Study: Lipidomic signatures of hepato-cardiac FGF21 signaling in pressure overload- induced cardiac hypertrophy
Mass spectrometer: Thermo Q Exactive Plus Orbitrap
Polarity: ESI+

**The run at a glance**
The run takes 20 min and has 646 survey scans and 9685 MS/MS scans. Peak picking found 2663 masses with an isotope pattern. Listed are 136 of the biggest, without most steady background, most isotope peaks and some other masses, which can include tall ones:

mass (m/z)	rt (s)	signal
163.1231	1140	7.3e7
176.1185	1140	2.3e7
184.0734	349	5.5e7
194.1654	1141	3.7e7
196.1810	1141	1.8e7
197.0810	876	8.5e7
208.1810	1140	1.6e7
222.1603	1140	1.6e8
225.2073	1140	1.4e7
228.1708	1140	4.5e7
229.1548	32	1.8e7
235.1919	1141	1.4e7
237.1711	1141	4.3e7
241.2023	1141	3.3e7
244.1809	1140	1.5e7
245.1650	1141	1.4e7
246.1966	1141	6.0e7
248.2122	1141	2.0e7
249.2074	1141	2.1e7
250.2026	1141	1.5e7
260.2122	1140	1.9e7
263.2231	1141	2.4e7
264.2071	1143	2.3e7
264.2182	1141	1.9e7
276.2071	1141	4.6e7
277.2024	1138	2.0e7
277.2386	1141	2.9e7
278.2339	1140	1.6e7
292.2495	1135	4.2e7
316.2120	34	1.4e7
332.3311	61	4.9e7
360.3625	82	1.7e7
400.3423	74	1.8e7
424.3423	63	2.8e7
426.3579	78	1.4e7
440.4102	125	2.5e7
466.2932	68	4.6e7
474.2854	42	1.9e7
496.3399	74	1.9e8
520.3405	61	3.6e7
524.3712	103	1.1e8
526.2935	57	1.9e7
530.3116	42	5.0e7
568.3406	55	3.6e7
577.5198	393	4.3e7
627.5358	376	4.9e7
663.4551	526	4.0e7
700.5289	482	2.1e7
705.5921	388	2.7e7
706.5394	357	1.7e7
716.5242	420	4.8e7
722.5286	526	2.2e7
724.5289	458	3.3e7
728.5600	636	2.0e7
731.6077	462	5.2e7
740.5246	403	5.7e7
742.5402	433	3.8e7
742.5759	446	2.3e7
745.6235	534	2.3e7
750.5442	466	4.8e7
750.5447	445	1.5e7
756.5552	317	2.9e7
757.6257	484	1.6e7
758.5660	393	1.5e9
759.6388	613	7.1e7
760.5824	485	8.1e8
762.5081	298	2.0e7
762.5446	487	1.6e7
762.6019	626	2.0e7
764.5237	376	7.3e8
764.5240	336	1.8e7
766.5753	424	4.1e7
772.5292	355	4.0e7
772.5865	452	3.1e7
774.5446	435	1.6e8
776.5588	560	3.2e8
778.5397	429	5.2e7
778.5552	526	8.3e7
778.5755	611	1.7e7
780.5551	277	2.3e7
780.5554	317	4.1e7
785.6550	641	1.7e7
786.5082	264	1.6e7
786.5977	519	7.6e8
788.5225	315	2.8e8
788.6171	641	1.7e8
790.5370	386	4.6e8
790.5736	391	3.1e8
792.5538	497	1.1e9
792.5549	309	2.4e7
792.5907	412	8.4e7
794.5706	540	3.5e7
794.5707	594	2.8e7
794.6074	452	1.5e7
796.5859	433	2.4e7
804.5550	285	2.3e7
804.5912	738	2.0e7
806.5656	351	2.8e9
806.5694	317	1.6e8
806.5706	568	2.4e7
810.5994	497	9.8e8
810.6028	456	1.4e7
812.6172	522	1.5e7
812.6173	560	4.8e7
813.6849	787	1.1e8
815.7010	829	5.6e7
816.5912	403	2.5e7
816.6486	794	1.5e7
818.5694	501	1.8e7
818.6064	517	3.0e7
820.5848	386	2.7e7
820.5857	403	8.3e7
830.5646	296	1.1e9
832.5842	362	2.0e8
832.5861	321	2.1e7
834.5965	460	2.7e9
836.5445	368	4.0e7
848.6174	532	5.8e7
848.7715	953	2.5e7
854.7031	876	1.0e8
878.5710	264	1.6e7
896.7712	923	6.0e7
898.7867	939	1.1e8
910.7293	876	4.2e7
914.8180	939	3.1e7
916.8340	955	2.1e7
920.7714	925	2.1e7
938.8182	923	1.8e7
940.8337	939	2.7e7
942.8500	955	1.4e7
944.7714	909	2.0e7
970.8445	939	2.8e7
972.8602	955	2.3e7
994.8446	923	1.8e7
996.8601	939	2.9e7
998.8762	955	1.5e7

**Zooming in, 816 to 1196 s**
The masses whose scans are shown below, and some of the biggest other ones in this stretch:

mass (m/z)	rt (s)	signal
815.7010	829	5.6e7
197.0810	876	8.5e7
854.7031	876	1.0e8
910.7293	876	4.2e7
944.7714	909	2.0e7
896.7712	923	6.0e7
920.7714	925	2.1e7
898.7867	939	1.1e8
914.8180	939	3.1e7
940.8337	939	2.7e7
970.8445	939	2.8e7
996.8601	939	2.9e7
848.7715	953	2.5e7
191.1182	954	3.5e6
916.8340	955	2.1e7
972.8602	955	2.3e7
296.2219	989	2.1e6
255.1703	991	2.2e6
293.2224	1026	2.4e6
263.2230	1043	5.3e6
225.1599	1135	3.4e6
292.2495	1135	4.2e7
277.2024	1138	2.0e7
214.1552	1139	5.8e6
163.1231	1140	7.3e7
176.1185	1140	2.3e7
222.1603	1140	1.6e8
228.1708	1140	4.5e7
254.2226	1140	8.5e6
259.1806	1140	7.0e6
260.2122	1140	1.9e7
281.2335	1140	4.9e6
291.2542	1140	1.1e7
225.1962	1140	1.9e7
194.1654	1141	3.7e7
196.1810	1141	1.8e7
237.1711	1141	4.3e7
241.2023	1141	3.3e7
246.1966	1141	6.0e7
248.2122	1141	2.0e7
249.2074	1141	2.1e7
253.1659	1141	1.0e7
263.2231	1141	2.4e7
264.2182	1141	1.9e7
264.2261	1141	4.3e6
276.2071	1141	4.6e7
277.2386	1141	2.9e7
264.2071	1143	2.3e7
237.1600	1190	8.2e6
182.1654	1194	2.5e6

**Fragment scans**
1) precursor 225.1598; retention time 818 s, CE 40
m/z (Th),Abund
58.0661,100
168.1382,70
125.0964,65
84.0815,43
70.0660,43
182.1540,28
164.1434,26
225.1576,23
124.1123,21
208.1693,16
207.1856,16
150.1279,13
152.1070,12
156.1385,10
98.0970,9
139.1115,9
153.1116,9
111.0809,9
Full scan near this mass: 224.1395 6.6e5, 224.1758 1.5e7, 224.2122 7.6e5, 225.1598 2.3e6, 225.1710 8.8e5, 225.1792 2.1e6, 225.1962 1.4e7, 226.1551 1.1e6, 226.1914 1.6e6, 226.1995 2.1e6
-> Ion formula probably C12H21N2O2+. This ion alone may not settle the call. (p = 0.72) The spectrum may be mixed.
Peaks: 182.1540 C11H20NO+ | 168.1382 C10H18NO+ | 164.1434 C11H18N+ | 156.1385 C9H18NO+ | 152.1070 C9H14NO+ | 150.1279 C10H16N+ | 139.1115 C9H15O+ | 125.0964 C8H13O+ | 124.1123 C8H14N+ | 111.0809 C7H11O+ | 98.0970 C6H12N+ | 84.0815 C5H10N+ | 70.0660 C4H8N+ | 58.0661 C3H8N+

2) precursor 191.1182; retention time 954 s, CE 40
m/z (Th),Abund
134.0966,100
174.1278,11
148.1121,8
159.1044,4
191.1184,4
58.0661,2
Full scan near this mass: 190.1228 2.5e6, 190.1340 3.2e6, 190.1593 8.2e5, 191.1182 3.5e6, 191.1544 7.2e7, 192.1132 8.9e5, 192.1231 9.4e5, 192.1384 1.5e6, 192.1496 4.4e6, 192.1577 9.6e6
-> Ion formula probably C11H15N2O+. (p = 0.73) The spectrum may be mixed.
Peaks: 191.1184 C11H15N2O+ precursor | 148.1121 C10H14N+

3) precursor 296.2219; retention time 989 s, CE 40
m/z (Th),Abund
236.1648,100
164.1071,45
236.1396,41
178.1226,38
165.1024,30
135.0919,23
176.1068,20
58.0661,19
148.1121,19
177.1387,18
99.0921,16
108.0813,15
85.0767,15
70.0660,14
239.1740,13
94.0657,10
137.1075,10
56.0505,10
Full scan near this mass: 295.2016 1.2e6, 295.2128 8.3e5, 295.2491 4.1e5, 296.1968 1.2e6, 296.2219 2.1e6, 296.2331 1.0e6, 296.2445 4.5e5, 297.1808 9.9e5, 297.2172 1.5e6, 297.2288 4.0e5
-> By mass alone: 108.0813 C7H10N+, 94.0657 C6H8N+, 85.0767 C4H9N2+, 70.0660 C4H8N+. The spectrum may be mixed.

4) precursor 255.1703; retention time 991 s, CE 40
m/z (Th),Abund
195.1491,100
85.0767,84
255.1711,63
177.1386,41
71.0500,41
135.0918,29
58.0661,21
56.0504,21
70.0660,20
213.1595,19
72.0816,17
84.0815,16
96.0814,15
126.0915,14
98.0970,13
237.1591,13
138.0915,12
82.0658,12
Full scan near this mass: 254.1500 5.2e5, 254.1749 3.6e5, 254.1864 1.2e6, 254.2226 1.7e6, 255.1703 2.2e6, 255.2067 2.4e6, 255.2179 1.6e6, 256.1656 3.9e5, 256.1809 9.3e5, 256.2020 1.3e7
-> Mass differences fit C2H4O2 to 195.1491. By mass alone: 98.0970 C6H12N+, 96.0814 C6H10N+, 85.0767 C4H9N2+, 84.0815 C5H10N+, 82.0658 C5H8N+, 72.0816 C4H10N+, 71.0500 C4H7O+, 70.0660 C4H8N+, 58.0661 C3H8N+. Commonly read as 84.0815 (lysine or pipecolate immonium), 70.0660 (proline immonium), though other structures fit. The spectrum may be mixed.

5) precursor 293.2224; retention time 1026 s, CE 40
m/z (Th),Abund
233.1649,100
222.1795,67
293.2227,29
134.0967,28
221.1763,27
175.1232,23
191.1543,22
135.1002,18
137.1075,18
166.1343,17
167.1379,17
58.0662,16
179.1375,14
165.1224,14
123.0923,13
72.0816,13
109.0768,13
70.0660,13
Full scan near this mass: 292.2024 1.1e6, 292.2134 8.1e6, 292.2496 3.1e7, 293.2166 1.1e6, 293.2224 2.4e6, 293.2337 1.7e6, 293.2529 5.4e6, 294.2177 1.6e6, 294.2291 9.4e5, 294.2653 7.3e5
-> By mass alone: 137.1075 C8H13N2+, 123.0923 C7H11N2+, 109.0768 C6H9N2+, 72.0816 C4H10N+, 70.0660 C4H8N+. The spectrum may be mixed.

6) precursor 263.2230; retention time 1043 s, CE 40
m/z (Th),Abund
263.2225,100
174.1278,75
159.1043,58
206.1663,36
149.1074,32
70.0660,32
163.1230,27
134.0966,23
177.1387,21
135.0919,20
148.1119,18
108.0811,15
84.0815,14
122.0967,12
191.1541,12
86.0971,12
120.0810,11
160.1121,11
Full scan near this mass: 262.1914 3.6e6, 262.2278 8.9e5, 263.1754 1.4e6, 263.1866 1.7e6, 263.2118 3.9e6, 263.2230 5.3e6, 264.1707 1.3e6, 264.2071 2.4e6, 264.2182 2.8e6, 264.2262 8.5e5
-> By mass alone: 108.0811 C7H10N+, 86.0971 C5H12N+, 84.0815 C5H10N+, 70.0660 C4H8N+. Commonly read as 86.0971 (leucine or isoleucine immonium), 84.0815 (lysine or pipecolate immonium), 70.0660 (proline immonium), though other structures fit. The spectrum may be mixed.

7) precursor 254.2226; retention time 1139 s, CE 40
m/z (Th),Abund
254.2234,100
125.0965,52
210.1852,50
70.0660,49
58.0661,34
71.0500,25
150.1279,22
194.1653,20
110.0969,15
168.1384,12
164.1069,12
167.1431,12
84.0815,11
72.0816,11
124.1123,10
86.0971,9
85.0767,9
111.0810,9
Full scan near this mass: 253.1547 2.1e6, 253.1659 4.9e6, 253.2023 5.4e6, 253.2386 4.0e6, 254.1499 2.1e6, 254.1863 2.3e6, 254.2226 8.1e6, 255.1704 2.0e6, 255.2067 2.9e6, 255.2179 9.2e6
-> By mass alone: 125.0965 C8H13O+, 124.1123 C8H14N+, 111.0810 C7H11O+, 110.0969 C7H12N+, 86.0971 C5H12N+, 85.0767 C4H9N2+, 84.0815 C5H10N+, 72.0816 C4H10N+, 71.0500 C4H7O+, 70.0660 C4H8N+. Commonly read as 86.0971 (leucine or isoleucine immonium), 84.0815 (lysine or pipecolate immonium), 70.0660 (proline immonium), though other structures fit. The spectrum may be mixed.

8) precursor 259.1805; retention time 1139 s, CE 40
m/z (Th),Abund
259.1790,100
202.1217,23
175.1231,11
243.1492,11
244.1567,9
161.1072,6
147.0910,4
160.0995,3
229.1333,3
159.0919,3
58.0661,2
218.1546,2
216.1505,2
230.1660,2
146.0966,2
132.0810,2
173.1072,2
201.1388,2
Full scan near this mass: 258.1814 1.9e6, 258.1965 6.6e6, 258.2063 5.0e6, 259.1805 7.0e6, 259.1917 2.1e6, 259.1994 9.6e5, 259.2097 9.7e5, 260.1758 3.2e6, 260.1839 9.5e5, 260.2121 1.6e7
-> By mass alone: 159.0919 C10H11N2+, 146.0966 C10H12N+, 132.0810 C9H10N+.

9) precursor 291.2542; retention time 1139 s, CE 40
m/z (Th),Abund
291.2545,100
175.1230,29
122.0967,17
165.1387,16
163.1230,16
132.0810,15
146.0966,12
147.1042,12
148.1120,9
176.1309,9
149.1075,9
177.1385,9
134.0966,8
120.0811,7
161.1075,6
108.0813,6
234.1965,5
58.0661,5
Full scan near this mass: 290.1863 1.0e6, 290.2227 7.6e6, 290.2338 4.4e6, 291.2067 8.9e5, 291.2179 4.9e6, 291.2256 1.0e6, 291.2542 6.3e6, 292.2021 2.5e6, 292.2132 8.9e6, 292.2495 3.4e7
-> By mass alone: 149.1075 C9H13N2+, 146.0966 C10H12N+, 132.0810 C9H10N+, 108.0813 C7H10N+. The spectrum may be mixed.

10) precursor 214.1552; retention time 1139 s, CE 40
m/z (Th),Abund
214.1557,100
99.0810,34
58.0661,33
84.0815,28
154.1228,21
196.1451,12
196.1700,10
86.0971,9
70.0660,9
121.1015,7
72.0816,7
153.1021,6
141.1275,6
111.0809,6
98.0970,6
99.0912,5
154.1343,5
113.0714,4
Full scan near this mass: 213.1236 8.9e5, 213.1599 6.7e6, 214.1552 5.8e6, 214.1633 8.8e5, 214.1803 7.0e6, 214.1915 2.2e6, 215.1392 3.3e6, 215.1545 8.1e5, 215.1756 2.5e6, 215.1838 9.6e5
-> Ion formula probably C10H20N3O2+. (p = 0.76) The spectrum may be mixed.
Peaks: 214.1557 C10H20N3O2+ precursor | 196.1451 C10H18N3O+ | 154.1343 C8H16N3+ | 154.1228 C9H16NO+ | 153.1021 C8H13N2O+ | 141.1275 C9H17O+ | 121.1015 C9H13+ | 113.0714 C5H9N2O+ | 111.0809 C7H11O+ | 99.0912 C5H11N2+ | 99.0810 C6H11O+ | 98.0970 C6H12N+ | 86.0971 C5H12N+ | 84.0815 C5H10N+ | 72.0816 C4H10N+ | 70.0660 C4H8N+ | 58.0661 C3H8N+

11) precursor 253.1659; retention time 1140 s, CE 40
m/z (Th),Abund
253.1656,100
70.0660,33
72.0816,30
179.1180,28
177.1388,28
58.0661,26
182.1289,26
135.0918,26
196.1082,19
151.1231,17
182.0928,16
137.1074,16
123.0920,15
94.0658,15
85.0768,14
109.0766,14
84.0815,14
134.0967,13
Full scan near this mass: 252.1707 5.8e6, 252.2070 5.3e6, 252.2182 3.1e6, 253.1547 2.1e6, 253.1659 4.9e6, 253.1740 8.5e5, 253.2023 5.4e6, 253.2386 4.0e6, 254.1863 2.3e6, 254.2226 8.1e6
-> By mass alone: 137.1074 C8H13N2+, 123.0920 C7H11N2+, 109.0766 C6H9N2+, 94.0658 C6H8N+, 85.0768 C4H9N2+, 84.0815 C5H10N+, 72.0816 C4H10N+, 70.0660 C4H8N+. Commonly read as 84.0815 (lysine or pipecolate immonium), 70.0660 (proline immonium), though other structures fit. The spectrum may be mixed.

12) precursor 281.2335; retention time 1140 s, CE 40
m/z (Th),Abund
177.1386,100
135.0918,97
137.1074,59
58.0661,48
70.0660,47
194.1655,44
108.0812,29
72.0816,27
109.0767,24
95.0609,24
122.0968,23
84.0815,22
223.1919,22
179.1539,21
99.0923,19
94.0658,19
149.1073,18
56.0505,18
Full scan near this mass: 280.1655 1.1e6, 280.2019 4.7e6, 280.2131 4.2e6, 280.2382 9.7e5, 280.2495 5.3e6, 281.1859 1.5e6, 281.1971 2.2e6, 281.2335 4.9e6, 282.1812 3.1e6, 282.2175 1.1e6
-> By mass alone: 109.0767 C6H9N2+, 108.0812 C7H10N+, 99.0923 C5H11N2+, 95.0609 C5H7N2+, 94.0658 C6H8N+, 84.0815 C5H10N+, 72.0816 C4H10N+, 70.0660 C4H8N+. Commonly read as 84.0815 (lysine or pipecolate immonium), 70.0660 (proline immonium), though other structures fit. The spectrum may be mixed.

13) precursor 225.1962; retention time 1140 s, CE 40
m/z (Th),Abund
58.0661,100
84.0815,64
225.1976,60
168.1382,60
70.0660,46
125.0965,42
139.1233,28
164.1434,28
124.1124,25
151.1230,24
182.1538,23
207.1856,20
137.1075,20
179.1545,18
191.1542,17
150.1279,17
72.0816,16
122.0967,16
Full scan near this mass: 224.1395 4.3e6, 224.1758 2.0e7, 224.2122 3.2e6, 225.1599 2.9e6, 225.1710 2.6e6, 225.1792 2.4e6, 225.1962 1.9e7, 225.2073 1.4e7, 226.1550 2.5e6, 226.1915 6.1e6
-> Ion formula probably C13H25N2O+. The call may need more than this one scan. (p = 0.80) The spectrum may be mixed.
Peaks: 225.1976 C13H25N2O+ precursor | 179.1545 C11H19N2+ | 168.1382 C10H18NO+ | 164.1434 C11H18N+ | 151.1230 C9H15N2+ | 150.1279 C10H16N+ | 139.1233 C8H15N2+ | 137.1075 C8H13N2+ | 125.0965 C8H13O+ | 124.1124 C8H14N+ | 84.0815 C5H10N+ | 72.0816 C4H10N+ | 70.0660 C4H8N+ | 58.0661 C3H8N+

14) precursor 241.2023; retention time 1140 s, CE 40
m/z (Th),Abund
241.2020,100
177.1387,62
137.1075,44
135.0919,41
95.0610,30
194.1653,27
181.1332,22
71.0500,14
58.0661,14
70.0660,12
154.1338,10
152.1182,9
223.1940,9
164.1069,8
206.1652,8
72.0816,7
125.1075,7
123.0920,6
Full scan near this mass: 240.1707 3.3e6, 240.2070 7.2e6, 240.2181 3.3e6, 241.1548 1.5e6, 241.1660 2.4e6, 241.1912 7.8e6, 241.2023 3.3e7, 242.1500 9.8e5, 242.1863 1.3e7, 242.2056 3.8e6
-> Mass differences fit H2O + NH3 to 206.1652. By mass alone: 137.1075 C8H13N2+, 125.1075 C7H13N2+, 123.0920 C7H11N2+, 95.0610 C5H7N2+, 72.0816 C4H10N+, 70.0660 C4H8N+. Commonly read as 70.0660 (proline immonium), though other structures fit.

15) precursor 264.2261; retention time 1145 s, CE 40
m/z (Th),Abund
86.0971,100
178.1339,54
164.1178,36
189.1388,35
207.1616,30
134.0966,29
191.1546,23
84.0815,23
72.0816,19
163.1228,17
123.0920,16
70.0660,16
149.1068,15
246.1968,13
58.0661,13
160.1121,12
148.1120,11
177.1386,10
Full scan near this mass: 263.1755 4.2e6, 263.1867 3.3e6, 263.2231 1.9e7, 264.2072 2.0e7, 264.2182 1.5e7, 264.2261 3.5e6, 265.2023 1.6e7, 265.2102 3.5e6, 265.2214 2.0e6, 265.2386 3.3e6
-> Unassigned. The spectrum may be mixed.

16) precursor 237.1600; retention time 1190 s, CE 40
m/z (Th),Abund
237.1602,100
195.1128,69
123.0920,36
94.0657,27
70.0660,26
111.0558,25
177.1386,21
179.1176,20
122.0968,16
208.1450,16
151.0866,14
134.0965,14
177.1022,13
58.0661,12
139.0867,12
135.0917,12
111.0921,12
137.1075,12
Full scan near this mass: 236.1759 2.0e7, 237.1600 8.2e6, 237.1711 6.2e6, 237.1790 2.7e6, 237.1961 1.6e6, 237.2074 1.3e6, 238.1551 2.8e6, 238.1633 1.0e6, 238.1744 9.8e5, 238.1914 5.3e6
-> The ion is C13H21N2O2+. This ion alone may not settle the call. (p = 0.96) The spectrum may be mixed.
Peaks: 237.1602 C13H21N2O2+ precursor | 177.1386 C11H17N2+ | 151.0866 C8H11N2O+ | 139.0867 C7H11N2O+ | 137.1075 C8H13N2+ | 123.0920 C7H11N2+ | 111.0921 C6H11N2+ | 111.0558 C5H7N2O+ | 94.0657 C6H8N+ | 70.0660 C4H8N+ | 58.0661 C3H8N+

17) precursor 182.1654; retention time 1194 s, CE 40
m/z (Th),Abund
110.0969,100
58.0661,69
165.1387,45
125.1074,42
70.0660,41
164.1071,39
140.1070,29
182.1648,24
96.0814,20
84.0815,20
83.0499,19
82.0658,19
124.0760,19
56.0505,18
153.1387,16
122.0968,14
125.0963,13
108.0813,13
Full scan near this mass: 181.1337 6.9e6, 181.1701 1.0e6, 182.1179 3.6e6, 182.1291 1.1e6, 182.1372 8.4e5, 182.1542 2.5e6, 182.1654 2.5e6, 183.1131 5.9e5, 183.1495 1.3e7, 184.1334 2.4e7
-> Ion C10H20N3+, likely [M+H]+ of C10H19N3; structure open. (p = 0.70) The spectrum may be mixed.
Peaks: 182.1648 C10H20N3+ precursor | 165.1387 C10H17N2+ | 153.1387 C9H17N2+ | 125.1074 C7H13N2+ | 110.0969 C7H12N+ | 108.0813 C7H10N+ | 96.0814 C6H10N+ | 84.0815 C5H10N+ | 82.0658 C5H8N+ | 70.0660 C4H8N+ | 58.0661 C3H8N+ | 56.0505 C3H6N+

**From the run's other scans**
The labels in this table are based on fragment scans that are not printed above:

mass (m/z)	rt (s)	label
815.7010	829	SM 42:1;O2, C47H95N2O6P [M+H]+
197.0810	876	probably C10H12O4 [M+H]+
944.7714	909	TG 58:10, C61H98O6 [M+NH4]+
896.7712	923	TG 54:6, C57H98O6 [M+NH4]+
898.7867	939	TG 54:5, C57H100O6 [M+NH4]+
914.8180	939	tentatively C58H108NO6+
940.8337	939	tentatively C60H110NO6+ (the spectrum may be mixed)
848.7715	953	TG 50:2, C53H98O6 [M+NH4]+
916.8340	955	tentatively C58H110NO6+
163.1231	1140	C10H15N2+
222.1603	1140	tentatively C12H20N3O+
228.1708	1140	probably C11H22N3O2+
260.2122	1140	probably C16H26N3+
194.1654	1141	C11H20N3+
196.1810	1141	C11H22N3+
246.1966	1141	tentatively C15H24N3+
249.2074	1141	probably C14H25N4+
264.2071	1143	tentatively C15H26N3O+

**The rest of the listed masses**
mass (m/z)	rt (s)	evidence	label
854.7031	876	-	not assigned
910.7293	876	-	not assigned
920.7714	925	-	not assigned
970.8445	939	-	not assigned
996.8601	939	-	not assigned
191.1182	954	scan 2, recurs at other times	tentatively C11H15N2O+ (the spectrum may be mixed) (perhaps background, or a peak's tail)
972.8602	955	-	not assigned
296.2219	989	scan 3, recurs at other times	not assigned (perhaps background, or a peak's tail)
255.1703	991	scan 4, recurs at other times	not assigned (perhaps background, or a peak's tail)
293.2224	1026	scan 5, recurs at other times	not assigned (perhaps background, or a peak's tail)
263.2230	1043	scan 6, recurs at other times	not assigned (perhaps background, or a peak's tail)
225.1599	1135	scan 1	tentatively C12H21N2O2+ (the spectrum may be mixed)
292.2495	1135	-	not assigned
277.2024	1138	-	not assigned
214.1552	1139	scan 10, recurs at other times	tentatively C10H20N3O2+ (the spectrum may be mixed) (perhaps background, or a peak's tail)
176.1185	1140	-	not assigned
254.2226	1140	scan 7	not assigned
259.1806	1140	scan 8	not assigned
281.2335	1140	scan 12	not assigned
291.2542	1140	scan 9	not assigned
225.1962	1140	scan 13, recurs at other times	tentatively C13H25N2O+ (the spectrum may be mixed) (perhaps background, or a peak's tail)
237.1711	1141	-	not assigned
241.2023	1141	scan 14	not assigned
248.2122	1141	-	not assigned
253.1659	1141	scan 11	not assigned
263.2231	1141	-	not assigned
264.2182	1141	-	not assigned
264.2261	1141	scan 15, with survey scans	probably an isotope peak of 262.2278
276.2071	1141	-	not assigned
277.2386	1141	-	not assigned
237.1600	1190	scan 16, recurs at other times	probably C13H21N2O2+ (the spectrum may be mixed) (perhaps background, or a peak's tail)
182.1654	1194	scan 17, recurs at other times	probably C10H19N3 [M+H]+ (the spectrum may be mixed) (perhaps background, or a peak's tail)